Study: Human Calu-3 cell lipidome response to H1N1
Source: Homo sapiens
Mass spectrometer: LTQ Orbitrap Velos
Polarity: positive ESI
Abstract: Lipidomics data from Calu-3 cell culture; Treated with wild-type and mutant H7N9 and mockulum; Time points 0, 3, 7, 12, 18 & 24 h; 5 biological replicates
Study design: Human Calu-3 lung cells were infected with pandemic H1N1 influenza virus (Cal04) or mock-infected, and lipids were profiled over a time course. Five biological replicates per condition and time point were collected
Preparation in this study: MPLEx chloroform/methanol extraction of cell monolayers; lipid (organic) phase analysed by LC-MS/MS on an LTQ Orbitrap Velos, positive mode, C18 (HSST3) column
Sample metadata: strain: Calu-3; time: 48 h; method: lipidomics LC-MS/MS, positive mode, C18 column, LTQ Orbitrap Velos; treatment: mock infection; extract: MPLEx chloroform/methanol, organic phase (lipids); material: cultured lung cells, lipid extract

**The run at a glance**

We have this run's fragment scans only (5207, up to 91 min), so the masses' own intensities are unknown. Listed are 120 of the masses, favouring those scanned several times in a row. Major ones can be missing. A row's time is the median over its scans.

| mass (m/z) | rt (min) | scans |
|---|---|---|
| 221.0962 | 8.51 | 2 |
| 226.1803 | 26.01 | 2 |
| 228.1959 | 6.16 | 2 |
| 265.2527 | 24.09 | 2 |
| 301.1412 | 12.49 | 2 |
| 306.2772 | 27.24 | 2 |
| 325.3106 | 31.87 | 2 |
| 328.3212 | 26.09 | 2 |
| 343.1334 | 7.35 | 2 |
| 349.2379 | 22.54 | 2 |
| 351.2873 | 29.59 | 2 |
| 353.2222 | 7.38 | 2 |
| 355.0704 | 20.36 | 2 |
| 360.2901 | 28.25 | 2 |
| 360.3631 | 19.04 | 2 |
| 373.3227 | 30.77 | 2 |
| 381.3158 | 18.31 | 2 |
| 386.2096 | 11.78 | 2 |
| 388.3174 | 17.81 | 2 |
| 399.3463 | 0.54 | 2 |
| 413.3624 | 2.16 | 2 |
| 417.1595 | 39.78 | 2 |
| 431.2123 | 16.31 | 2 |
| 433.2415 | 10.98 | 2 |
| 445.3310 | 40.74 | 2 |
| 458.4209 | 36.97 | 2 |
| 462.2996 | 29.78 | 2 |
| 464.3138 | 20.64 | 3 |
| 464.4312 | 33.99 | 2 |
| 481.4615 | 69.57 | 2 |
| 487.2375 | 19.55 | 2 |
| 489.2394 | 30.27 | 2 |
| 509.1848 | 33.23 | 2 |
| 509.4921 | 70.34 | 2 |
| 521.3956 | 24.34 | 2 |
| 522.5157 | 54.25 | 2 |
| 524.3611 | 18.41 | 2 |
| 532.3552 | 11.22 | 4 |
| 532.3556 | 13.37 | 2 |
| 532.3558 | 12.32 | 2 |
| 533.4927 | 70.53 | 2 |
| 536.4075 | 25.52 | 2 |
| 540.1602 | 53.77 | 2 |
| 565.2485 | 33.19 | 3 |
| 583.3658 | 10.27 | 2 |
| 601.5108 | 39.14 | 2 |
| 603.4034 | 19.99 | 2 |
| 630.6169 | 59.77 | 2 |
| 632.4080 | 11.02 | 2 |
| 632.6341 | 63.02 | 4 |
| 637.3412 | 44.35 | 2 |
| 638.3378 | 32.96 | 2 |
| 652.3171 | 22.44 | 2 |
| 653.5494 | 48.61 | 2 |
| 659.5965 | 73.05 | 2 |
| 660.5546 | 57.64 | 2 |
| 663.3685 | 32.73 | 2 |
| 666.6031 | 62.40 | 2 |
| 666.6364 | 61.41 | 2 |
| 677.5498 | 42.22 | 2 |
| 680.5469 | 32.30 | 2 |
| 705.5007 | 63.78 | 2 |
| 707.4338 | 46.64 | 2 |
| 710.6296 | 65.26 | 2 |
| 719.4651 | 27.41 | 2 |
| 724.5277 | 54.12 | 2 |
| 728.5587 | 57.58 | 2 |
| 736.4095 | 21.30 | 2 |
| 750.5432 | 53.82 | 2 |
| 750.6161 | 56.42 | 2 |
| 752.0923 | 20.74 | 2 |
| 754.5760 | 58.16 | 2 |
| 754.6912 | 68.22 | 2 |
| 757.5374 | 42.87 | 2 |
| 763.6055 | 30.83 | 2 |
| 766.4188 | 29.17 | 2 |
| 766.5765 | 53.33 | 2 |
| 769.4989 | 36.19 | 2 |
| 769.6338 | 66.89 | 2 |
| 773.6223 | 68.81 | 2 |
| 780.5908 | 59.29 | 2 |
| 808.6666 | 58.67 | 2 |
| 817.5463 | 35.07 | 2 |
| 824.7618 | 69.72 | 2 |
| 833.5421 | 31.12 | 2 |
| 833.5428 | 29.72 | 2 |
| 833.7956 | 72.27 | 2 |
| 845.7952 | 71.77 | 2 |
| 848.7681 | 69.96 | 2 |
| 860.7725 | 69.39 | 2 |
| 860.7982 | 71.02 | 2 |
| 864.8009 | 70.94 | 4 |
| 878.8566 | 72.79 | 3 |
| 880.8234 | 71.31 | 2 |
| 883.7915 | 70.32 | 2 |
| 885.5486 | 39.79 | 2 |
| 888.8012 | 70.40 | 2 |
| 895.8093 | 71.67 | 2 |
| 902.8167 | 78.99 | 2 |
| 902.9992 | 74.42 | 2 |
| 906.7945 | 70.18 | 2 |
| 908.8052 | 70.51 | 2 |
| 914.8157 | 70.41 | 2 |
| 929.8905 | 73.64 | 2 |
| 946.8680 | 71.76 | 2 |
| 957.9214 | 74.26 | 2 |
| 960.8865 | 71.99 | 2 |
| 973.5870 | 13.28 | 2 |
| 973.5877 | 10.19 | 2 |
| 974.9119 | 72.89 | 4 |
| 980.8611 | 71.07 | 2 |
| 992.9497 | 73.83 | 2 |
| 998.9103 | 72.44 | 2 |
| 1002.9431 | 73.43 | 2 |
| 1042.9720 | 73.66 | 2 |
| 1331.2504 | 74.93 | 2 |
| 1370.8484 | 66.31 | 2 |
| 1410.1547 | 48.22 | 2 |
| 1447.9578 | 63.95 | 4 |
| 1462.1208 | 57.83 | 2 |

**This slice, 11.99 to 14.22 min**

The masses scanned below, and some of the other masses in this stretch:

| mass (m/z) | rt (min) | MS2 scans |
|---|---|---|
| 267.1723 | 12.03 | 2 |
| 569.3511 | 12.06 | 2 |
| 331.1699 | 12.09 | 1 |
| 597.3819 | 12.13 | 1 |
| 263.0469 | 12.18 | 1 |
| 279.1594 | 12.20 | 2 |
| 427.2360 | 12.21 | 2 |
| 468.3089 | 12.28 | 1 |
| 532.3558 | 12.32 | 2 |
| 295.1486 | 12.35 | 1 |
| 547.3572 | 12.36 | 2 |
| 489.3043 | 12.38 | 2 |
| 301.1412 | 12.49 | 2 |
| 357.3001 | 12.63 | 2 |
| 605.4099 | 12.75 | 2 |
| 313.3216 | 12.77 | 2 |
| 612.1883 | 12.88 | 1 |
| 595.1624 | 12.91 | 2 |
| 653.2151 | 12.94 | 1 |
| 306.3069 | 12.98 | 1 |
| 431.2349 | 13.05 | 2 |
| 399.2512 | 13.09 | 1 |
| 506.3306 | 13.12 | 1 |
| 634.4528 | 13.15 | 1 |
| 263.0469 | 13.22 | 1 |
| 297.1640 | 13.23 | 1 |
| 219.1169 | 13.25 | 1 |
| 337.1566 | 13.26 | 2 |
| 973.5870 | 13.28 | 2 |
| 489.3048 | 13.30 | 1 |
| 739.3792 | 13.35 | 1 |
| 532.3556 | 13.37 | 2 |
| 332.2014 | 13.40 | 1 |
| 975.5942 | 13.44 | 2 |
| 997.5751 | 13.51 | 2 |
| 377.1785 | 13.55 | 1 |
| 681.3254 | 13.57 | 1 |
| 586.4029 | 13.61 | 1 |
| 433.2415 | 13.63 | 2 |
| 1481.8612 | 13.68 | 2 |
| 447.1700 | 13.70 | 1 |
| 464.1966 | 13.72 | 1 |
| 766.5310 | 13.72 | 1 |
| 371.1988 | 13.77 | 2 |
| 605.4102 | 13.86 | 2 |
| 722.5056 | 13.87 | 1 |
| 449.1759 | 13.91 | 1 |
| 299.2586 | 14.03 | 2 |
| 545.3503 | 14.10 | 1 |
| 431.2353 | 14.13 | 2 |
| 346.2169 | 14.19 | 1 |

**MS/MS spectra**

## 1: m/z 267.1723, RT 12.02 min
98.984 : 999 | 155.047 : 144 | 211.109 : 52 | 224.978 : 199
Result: C12H27O4P, seen as [M+H]+; assigned to Tributyl phosphate, CCCCOP(=O)(OCCCC)OCCCC. (p = 0.90). Likely class: Organic phosphoric acids and derivatives.
Assigned peaks: 98.984 H4O4P+ | 155.047 C4H12O4P+ | 211.109 C8H20O4P+ (loss of C4H8)
Structure candidates for C12H27O4P [M+H]+, most likely first: 0.90 Tributyl phosphate, CCCCOP(=O)(OCCCC)OCCCC | 0.10 other

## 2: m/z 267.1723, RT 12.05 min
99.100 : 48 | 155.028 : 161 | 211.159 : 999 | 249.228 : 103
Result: Ion formula probably C12H28O4P+. Much of the strong signal is not assigned to this ion.

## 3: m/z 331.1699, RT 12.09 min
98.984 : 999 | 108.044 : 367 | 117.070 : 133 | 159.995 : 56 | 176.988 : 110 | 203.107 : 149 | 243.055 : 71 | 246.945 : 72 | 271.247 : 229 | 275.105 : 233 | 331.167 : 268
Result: Fragments with one fitting formula: 117.070 C9H9+, 108.044 C6H6NO+. No formula scored well. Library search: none.

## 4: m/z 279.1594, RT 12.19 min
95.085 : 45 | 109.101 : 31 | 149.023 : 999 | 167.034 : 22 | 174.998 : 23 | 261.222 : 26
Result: Tentatively Dibutyl phthalate, CCCCOC(=O)c1ccccc1C(=O)OCCCC or a related isomer (C16H22O4, [M+H]+). (p = 0.52). Likely class: Benzene and substituted derivatives.
Assigned peaks: 95.085 C7H11+ | 149.023 C8H5O3+

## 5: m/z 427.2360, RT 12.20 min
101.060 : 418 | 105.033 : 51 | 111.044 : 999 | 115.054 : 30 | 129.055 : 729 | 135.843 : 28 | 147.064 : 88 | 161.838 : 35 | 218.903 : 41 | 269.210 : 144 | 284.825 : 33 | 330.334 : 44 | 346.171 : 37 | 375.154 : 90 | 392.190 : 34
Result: Fragments with one fitting formula: 129.055 C6H9O3+, 111.044 C6H7O2+, 101.060 C5H9O2+. Candidate ion formulas, none certain: C19H39O8S+ 0.11. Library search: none.

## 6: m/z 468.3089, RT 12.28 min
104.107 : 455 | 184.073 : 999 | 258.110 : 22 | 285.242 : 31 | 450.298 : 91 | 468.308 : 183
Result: Level 3: LPC 14:0 | C22H46NO7P | [M+H]+.
Assigned peaks: 104.107 C5H14NO+ | 184.073 C5H15NO4P+ | 450.298 C22H45NO6P+ (loss of H2O) | 468.308 precursor

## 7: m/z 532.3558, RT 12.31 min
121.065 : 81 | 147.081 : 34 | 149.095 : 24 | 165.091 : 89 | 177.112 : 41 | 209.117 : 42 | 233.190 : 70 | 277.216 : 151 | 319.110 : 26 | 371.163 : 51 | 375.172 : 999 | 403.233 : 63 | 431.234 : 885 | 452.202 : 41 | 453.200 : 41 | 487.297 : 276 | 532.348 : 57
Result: Precursor loses C2H7N to 487.297. Candidate ion formulas, none certain: C31H51NO4P+ 0.83. The first would be C31H50NO4P as [M+H]+. Assuming C31H51NO4P+: assigned ions: 487.297 C29H44O4P+, 431.234 C25H36O4P+, 375.172 C21H28O4P+, 233.190 C16H25O+, 121.065 C8H9O+. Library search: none.

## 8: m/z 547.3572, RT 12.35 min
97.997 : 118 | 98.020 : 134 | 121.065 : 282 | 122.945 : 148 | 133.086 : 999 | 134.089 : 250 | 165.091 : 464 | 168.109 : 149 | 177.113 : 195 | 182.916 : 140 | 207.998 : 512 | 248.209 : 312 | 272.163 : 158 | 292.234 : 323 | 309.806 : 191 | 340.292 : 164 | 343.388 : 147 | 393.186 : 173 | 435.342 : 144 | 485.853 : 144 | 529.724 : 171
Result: Fragments with one fitting formula: 133.086 C6H13O3+, 121.065 C8H9O+. Often a marker: 133.086 (polyethylene glycol unit); isomers are possible. No formula scored well. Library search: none.

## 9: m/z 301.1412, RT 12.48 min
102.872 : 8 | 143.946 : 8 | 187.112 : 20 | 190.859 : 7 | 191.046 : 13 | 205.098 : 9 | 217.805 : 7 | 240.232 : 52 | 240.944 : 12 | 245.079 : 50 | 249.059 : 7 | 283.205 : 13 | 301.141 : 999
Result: Composition C16H22NaO4+; not identified further. A better scan would help confirm this.

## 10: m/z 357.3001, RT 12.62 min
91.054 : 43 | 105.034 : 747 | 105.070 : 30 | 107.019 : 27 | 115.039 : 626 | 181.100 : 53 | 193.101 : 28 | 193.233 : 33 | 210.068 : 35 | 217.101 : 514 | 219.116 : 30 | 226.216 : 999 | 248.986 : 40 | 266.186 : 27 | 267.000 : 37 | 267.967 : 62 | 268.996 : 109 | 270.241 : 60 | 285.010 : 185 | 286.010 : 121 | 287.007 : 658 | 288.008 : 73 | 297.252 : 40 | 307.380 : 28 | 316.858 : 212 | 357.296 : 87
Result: Ion formula probably C21H41O4+. A better scan would help confirm this. Much of the strong signal is not assigned to this ion.

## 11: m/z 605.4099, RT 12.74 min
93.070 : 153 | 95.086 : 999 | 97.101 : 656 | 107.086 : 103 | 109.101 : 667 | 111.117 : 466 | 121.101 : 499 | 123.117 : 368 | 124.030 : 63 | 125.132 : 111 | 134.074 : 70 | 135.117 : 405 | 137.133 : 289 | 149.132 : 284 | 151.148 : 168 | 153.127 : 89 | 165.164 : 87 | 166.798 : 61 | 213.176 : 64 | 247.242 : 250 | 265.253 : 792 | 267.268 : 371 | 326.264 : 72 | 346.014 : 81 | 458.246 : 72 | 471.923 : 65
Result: Fragments with one fitting formula: 165.164 C12H21+, 153.127 C10H17O+, 151.148 C11H19+, 149.132 C11H17+, 137.133 C10H17+, 135.117 C10H15+, 125.132 C9H17+, 123.117 C9H15+, 121.101 C9H13+, 111.117 C8H15+, 109.101 C8H13+, 107.086 C8H11+, 97.101 C7H13+, 95.086 C7H11+, 93.070 C7H9+. Candidate ion formulas, none certain: C32H61O8S+ 0.17. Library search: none.

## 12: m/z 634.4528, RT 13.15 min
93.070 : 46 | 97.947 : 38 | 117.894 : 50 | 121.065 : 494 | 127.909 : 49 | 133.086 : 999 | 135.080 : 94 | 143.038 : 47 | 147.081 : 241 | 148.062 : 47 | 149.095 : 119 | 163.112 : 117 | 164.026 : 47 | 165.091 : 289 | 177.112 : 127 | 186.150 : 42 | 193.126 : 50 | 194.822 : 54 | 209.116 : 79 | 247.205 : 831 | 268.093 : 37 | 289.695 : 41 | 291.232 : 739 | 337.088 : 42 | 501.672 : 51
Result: [M+NH4]+ of C33H60O10: Nonoxynol-9, CCCCCCCCCc1ccc(OCCOCCOCCOCCOCCOCCOCCOCCOCCO)cc1, or an isomer much like it. (p = 0.98). Likely class: Phenol ethers.
Assigned peaks: 93.070 C7H9+ | 121.065 C8H9O+ | 133.086 C6H13O3+ | 135.080 C9H11O+ | 147.081 C10H11O+ | 149.095 C10H13O+ | 163.112 C11H15O+ | 165.091 C10H13O2+ | 177.112 C8H17O4+ | 186.150 C10H20NO2+ | 247.205 C17H27O+ | 291.232 C19H31O2+
Structure candidates for C33H60O10 [M+NH4]+, most likely first: 0.32 Nonoxynol-9, CCCCCCCCCc1ccc(OCCOCCOCCOCCOCCOCCOCCOCCOCCO)cc1 | 0.06 CCC(C)CC(C)(CC)c1ccc(OCCOCCOCCOCCOCCOCCOCCOCCOCCO)cc1 | 0.05 CCC(C)CCC(CC)c1ccc(OCCOCCOCCOCCOCCOCCOCCOCCOCCO)cc1 | 0.04 CCCCCCC(C)(C)c1ccc(OCCOCCOCCOCCOCCOCCOCCOCCOCCO)cc1 | 0.53 other

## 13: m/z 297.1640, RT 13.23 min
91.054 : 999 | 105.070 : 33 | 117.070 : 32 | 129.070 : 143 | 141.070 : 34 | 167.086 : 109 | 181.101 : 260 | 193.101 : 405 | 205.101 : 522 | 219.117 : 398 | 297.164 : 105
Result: Composition C23H21+; not identified further. (p = 0.94).
Assigned peaks: 91.054 C7H7+ | 129.070 C10H9+ | 167.086 C13H11+ | 181.101 C14H13+ | 193.101 C15H13+ | 205.101 C16H13+ (loss of C7H8) | 219.117 C17H15+ (loss of C6H6) | 297.164 precursor

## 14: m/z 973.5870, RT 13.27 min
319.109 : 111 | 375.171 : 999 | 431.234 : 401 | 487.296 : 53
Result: Ion formula probably C58H87O8P2+. (p = 0.83).
Assigned peaks: 319.109 C17H20O4P+

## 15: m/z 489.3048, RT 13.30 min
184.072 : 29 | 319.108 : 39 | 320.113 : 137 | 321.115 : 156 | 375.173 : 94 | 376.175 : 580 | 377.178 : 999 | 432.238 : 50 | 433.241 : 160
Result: Ion formula probably C29H44O4P+. What was isolated is the M+2 isotope of that ion.

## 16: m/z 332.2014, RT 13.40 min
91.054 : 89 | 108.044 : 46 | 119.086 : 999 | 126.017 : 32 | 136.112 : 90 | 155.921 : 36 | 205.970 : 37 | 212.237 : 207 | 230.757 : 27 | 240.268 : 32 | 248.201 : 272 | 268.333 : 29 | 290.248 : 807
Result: Fragments with one fitting formula: 136.112 C9H14N+, 119.086 C9H11+, 91.054 C7H7+. No formula scored well. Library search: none.

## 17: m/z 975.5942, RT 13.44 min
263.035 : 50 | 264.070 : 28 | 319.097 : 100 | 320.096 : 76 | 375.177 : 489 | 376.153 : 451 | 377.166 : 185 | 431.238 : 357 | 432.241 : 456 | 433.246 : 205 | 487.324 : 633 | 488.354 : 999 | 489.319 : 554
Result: Ion formula probably C58H87O8P2+. What was isolated is the M+2 isotope of that ion. (p = 0.67)

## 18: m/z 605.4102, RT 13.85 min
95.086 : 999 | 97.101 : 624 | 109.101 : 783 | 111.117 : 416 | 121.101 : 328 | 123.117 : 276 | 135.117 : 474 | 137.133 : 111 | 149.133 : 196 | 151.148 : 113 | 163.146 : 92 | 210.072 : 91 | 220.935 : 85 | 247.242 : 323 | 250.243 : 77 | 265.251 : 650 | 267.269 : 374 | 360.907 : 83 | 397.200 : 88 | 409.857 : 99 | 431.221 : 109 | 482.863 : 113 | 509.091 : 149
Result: Fragments with one fitting formula: 151.148 C11H19+, 149.133 C11H17+, 137.133 C10H17+, 135.117 C10H15+, 123.117 C9H15+, 121.101 C9H13+, 111.117 C8H15+, 109.101 C8H13+, 97.101 C7H13+, 95.086 C7H11+. Candidate ion formulas, none certain: C41H53N2O2+ 0.08. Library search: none.

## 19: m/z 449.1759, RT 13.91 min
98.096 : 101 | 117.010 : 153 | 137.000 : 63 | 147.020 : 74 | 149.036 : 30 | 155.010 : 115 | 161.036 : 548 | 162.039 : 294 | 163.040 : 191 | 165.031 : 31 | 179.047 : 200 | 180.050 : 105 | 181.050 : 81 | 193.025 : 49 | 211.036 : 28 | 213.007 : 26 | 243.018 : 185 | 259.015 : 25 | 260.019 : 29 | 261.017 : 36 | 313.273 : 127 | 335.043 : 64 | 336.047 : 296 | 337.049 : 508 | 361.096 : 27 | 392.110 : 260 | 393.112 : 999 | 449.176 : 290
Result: Precursor loses C4H8 to 393.112. Fragments with one fitting formula: 98.096 C6H12N+. No formula scored well. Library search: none.

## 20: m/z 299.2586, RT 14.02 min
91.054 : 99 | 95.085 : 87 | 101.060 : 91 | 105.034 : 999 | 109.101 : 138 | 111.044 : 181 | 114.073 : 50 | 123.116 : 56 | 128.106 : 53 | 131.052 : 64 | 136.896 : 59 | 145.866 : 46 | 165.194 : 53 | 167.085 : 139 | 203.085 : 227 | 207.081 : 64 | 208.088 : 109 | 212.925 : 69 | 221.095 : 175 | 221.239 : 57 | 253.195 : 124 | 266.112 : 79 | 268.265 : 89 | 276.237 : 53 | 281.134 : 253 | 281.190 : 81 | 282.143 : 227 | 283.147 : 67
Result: Ion formula probably C18H35O3+. This ion alone may not settle the call.

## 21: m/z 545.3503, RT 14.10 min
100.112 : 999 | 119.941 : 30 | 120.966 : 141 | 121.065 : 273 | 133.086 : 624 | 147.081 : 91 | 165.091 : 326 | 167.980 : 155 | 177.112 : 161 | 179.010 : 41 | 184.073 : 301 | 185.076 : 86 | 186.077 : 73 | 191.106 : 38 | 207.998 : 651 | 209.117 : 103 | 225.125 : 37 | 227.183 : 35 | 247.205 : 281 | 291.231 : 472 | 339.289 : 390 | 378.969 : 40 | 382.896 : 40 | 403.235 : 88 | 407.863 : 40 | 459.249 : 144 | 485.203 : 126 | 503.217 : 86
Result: Fragments with one fitting formula: 133.086 C6H13O3+, 121.065 C8H9O+, 100.112 C6H14N+. Often a marker: 133.086 (polyethylene glycol unit); isomers are possible. No formula scored well. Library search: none.

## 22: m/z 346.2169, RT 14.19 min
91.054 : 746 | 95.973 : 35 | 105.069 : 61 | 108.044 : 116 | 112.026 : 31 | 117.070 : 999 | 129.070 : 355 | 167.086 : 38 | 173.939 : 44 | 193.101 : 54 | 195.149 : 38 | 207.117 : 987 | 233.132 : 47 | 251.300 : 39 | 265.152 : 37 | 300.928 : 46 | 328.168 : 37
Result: Ion formula probably C24H28NO+. (p = 0.60).
Assigned peaks: 91.054 C7H7+ | 105.069 C8H9+ | 108.044 C6H6NO+ | 117.070 C9H9+ | 129.070 C10H9+ | 193.101 C15H13+ | 207.117 C16H15+ | 233.132 C18H17+

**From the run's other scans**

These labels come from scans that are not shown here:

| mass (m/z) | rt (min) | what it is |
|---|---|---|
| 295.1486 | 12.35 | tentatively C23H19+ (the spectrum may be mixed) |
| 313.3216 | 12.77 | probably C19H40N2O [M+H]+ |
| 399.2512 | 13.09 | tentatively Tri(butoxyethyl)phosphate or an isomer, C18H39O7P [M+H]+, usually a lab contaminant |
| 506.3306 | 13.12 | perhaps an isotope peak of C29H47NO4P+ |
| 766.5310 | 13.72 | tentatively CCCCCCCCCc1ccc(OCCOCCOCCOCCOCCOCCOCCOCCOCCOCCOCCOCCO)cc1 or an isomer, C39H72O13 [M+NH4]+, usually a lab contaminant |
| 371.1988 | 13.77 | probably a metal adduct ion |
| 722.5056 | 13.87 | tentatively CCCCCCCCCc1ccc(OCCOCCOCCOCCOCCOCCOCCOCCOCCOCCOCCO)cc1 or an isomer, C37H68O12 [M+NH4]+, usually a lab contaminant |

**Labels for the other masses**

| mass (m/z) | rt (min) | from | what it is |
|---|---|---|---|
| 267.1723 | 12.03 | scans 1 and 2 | Tributyl phosphate, C12H27O4P [M+H]+, usually a lab contaminant |
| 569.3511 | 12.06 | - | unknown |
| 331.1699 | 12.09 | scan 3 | unknown |
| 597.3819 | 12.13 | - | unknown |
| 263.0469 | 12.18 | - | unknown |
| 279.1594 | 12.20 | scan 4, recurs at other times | tentatively Dibutyl phthalate or an isomer, C16H22O4 [M+H]+, usually a lab contaminant (perhaps background, or a peak's tail) |
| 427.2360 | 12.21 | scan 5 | unknown |
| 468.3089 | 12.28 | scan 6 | LPC 14:0, C22H46NO7P [M+H]+ |
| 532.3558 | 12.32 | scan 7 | unknown |
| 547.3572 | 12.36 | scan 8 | unknown |
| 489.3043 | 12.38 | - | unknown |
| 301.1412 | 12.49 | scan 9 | probably C16H22NaO4+ |
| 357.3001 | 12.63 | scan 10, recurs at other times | tentatively C21H41O4+ (the spectrum may be mixed) (perhaps background, or a peak's tail) |
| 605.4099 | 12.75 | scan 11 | unknown |
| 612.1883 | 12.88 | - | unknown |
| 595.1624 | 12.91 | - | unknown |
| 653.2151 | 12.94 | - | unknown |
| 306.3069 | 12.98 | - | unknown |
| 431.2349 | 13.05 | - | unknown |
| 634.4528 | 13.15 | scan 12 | Nonoxynol-9 or an isomer, C33H60O10 [M+NH4]+, usually a lab contaminant |
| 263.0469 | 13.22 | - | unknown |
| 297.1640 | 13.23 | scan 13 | C23H21+ |
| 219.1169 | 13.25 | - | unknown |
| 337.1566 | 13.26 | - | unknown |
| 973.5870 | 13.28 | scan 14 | tentatively C58H87O8P2+ |
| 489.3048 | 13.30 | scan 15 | perhaps an isotope peak of C29H44O4P+ |
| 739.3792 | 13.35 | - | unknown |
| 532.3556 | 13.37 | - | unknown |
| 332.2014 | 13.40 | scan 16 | unknown |
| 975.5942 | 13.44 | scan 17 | perhaps an isotope peak of C58H87O8P2+ |
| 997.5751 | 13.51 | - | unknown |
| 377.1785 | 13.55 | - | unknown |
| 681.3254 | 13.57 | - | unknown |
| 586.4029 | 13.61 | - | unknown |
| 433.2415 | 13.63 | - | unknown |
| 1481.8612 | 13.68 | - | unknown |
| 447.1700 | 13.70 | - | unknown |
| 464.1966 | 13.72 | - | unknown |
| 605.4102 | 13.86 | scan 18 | unknown |
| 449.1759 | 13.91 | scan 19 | unknown |
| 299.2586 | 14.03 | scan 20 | tentatively C18H35O3+ |
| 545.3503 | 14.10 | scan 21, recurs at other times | unknown (perhaps background, or a peak's tail) |
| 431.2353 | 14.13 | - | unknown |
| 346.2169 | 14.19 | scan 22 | tentatively C24H28NO+ |